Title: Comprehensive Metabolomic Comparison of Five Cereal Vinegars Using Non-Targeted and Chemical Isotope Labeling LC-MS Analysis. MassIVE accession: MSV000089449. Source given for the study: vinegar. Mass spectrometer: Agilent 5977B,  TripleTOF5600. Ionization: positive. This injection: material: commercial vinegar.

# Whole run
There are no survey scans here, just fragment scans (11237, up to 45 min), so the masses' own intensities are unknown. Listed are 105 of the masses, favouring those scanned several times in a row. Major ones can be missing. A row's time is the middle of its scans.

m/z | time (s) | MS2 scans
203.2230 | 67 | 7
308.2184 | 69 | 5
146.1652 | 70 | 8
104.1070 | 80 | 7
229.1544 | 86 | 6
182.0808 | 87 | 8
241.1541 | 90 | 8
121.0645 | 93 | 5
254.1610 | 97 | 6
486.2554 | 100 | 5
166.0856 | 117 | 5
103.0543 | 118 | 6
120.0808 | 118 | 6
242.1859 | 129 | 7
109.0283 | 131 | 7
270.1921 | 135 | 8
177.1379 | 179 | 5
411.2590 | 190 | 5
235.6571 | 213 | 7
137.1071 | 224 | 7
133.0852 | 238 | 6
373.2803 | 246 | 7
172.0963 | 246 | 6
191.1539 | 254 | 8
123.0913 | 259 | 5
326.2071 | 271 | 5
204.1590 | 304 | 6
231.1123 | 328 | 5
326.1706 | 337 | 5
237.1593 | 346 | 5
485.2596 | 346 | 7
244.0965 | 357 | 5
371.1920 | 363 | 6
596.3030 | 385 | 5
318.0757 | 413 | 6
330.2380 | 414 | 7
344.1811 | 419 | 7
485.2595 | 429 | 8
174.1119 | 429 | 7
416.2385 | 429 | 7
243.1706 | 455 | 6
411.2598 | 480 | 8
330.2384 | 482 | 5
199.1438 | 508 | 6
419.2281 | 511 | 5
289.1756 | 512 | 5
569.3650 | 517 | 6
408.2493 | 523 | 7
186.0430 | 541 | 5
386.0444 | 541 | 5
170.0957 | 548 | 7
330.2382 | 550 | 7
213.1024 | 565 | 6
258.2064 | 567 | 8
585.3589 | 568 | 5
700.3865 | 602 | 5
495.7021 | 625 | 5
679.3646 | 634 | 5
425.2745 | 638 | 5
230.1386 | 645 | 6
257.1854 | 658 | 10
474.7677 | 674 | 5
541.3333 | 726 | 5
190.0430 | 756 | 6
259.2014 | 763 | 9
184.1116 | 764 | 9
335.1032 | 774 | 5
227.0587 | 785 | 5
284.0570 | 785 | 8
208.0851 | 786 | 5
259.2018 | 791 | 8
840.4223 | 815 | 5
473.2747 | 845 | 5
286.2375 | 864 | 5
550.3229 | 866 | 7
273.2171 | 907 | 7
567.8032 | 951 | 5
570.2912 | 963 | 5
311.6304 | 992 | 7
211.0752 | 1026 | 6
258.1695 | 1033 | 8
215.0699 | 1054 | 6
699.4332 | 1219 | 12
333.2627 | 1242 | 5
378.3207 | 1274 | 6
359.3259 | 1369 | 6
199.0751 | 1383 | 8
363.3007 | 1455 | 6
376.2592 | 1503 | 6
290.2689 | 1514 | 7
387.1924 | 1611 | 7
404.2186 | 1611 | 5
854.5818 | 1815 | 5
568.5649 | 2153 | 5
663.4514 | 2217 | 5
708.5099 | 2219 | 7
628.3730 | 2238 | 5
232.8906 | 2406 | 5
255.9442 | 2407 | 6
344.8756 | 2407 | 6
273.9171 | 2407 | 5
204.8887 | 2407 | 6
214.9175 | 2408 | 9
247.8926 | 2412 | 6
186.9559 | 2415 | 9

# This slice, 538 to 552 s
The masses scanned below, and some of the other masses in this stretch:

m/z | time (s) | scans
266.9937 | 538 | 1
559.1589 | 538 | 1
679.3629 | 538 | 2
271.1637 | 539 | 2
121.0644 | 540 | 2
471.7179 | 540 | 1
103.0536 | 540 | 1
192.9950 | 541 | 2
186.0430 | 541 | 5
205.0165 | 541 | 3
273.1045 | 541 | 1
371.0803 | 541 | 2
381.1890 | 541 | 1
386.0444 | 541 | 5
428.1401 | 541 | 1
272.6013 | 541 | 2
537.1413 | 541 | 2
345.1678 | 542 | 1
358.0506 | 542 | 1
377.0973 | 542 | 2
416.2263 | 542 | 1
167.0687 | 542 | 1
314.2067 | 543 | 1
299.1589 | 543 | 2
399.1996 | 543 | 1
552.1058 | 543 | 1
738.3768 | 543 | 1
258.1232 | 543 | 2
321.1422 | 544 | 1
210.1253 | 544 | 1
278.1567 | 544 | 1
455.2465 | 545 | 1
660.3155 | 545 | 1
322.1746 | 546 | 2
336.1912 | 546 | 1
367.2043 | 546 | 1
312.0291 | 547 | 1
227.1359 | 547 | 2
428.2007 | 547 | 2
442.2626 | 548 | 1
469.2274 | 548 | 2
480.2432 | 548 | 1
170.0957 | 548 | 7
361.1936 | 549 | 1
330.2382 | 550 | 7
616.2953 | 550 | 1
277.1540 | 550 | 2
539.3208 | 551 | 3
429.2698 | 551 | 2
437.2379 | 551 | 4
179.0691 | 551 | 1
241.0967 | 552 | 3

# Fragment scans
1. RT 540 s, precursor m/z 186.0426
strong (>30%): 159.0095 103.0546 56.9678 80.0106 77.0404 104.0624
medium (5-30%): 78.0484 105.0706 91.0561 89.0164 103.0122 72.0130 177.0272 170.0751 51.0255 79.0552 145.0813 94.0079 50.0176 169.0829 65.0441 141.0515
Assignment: By mass alone: 79.0552 C6H7+.

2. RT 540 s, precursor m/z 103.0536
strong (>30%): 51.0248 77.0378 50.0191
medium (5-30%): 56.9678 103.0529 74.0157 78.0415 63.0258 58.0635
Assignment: Ion formula probably C8H7+. This ion alone may not settle the call. Some main peaks are unassigned, so the spectrum may be mixed.

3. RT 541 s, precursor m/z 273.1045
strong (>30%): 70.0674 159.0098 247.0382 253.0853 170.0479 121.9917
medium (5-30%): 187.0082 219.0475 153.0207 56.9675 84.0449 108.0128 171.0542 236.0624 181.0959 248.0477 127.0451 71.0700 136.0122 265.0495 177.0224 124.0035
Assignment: By mass alone: 84.0449 C4H6NO+.

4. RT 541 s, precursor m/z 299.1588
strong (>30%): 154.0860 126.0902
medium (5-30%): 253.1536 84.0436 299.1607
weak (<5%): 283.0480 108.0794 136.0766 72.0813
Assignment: Peaks explained: 253.1536 C13H21N2O3+, 154.0860 C8H12NO2+. Ion C14H23N2O5+, likely [M+H]+ of C14H22N2O5; structure open. Estimated probability 0.75. Likely class: Carboxylic acids and derivatives.

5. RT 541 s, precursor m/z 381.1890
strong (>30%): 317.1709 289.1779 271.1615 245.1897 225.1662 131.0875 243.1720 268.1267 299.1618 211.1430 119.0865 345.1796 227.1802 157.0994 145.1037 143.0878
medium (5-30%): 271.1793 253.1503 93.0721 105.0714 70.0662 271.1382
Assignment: By mass alone: 119.0865 C9H11+, 70.0662 C4H8N+.

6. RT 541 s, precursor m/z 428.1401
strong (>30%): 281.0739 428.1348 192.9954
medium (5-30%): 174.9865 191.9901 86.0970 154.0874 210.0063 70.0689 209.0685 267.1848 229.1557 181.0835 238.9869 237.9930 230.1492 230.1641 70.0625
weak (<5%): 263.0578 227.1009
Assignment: By mass alone: 154.0874 C8H12NO2+, 86.0970 C5H12N+.

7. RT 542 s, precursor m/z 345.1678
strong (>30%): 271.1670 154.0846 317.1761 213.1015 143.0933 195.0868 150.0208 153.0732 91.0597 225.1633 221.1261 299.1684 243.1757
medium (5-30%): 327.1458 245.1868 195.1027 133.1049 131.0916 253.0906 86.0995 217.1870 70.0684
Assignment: Unassigned.

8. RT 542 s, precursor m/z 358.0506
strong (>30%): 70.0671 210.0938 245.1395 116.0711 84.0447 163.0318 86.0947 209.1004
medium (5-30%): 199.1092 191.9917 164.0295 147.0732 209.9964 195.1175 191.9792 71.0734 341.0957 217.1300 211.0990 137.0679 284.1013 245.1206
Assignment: By mass alone: 116.0711 C5H10NO2+, 84.0447 C4H6NO+.

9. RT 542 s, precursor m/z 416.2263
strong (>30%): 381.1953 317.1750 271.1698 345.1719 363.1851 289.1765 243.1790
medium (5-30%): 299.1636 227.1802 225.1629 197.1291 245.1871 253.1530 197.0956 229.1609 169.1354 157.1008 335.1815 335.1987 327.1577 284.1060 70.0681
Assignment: Assigned product ions: 345.1719 C20H25O5+, 317.1750 C19H25O4+, 299.1636 C19H23O3+, 271.1698 C18H23O2+, 227.1802 C17H23+, 225.1629 C17H21+. Ion C20H34NO8+, likely [M+NH4]+ of C20H30O8; structure open. Estimated probability 0.95.

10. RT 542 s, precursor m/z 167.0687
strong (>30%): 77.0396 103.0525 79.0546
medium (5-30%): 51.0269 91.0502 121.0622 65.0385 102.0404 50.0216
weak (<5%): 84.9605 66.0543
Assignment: Assigned ions: 79.0546 C6H7+, 77.0396 C6H5+. Composition C9H11O3+; not identified further. Estimated probability 0.95.

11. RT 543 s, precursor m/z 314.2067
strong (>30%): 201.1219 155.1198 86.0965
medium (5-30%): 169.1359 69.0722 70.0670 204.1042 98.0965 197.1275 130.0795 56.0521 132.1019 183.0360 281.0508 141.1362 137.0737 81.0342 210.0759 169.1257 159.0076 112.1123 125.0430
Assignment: Ion formula probably C15H28N3O4+. This spectrum alone may not be enough to confirm it. Some main peaks are unassigned, so the spectrum may be mixed.

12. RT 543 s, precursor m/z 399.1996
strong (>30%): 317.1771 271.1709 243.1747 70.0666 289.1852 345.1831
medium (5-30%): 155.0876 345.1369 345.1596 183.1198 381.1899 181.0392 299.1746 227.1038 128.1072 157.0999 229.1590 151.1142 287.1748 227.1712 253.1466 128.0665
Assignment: Mass differences fit H2O to 381.1899.

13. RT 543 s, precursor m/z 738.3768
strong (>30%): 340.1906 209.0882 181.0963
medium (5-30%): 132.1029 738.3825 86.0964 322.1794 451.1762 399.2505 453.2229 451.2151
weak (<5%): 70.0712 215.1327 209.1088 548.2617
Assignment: By mass alone: 132.1029 C6H14NO2+, 86.0964 C5H12N+.

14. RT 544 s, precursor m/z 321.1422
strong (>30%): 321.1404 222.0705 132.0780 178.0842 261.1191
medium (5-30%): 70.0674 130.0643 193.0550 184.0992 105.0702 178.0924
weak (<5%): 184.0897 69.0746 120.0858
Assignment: Composition C14H22N2NaO5+; not identified further. This ion alone may not settle the call.

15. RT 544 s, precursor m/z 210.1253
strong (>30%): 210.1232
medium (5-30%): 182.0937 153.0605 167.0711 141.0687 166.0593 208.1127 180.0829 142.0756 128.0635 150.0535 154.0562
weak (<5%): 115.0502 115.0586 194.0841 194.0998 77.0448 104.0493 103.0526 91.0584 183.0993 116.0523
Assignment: Mass differences fit C2H4 to 182.0937. By mass alone: 115.0502 C4H7N2O2+, 104.0493 C7H6N+.

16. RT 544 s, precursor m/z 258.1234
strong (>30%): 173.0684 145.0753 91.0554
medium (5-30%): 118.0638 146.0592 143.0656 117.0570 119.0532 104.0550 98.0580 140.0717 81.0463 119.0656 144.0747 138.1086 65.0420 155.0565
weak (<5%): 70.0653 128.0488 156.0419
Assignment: By mass alone: 140.0717 C7H10NO2+, 91.0554 C7H7+.

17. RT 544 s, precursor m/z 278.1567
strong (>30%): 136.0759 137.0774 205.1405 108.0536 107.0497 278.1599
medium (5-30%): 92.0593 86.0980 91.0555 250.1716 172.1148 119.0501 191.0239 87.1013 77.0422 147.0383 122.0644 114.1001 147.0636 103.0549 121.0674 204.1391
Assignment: Ion formula probably C15H21N2O3+. What was isolated is the M+1 isotope of that ion.

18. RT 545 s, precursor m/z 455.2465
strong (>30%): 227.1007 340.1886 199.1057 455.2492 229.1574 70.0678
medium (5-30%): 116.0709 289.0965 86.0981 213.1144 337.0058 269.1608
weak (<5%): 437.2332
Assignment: Ion C21H35N4O7+, likely [M+H]+ of C21H34N4O7; structure open. Estimated probability 0.98.
Ranked candidates for C21H34N4O7 [M+H]+:
  CCC(C)C(NC(=O)C(CCC(=O)O)NC(=O)C1CCCN1)C(=O)N1CCCC1C(=O)O (in silico) 7%
  CC(C)CC(NC(=O)C(CCC(=O)O)NC(=O)C1CCCN1)C(=O)N1CCCC1C(=O)O (in silico) 4%
  none of these 89%

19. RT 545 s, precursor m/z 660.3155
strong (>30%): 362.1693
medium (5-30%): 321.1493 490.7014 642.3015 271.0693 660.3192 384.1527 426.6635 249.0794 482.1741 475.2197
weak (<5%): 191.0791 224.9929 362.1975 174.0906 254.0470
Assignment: Level 4: C31H42FN7O8 | [M+H]+.

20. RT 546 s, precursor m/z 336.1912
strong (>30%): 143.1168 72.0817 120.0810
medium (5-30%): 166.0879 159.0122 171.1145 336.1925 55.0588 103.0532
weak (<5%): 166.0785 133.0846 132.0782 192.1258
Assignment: Ion formula probably C17H26N3O4+. A better scan would help confirm this.

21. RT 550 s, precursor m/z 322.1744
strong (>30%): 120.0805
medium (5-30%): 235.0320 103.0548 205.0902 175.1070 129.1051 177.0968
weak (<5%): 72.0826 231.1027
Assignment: Ion C16H24N3O4+, likely [M+H]+ of C16H23N3O4; structure open. A better scan would help confirm this. Estimated probability 0.77.
Ranked candidates for C16H23N3O4 [M+H]+:
  Val-Gly-Phe, CC(C)C(N)C(=O)NCC(=O)NC(Cc1ccccc1)C(=O)O 47%
  none of these 53%

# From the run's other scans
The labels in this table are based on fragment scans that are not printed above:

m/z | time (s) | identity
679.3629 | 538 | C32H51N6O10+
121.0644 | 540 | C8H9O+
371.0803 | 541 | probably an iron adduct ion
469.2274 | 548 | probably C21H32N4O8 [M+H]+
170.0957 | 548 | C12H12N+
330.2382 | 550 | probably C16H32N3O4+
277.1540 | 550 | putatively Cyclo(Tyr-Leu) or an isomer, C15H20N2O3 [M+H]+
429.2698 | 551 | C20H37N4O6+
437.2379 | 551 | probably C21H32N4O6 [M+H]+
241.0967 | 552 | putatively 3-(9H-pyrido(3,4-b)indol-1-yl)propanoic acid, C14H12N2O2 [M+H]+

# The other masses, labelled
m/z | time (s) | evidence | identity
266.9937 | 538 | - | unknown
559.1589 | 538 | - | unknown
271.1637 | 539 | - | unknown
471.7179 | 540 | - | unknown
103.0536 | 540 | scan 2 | tentatively C8H7+ (the spectrum may be mixed)
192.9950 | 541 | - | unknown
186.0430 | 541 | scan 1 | unknown
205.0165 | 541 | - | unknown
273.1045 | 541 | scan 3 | unknown
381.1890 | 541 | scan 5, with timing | probably [M+H-H2O]+ of the molecule that gives 416.2263 (C20H30O8)
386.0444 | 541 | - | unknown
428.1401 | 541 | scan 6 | unknown
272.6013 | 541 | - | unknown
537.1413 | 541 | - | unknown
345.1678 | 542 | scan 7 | unknown
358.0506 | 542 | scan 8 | unknown
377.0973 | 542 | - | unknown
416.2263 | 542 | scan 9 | probably C20H30O8 [M+NH4]+
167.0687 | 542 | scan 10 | C9H11O3+
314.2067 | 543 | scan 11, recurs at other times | tentatively C15H28N3O4+ (the spectrum may be mixed) (perhaps background, or a peak's tail)
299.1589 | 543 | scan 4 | probably C14H22N2O5 [M+H]+
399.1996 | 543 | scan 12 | unknown
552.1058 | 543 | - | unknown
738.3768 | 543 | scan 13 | unknown
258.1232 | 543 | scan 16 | unknown
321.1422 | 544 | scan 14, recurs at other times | probably C14H22N2NaO5+ (perhaps background, or a peak's tail)
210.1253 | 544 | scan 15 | unknown
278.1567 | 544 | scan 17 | perhaps an isotope peak of C15H21N2O3+
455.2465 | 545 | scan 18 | probably C21H34N4O7 [M+H]+
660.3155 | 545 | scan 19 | probably C31H42FN7O8 [M+H]+
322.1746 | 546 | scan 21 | probably C16H23N3O4 [M+H]+
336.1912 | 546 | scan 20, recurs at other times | tentatively C17H26N3O4+ (perhaps background, or a peak's tail)
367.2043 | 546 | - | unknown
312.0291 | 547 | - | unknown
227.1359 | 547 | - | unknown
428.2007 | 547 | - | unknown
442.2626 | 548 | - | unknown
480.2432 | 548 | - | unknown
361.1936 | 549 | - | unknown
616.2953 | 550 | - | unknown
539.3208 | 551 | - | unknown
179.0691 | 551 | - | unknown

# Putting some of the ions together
- At 542 s, 2 masses probably come from one molecule, C20H30O8: 416.2263 [M+NH4]+ and 381.1890 [M+H-H2O]+.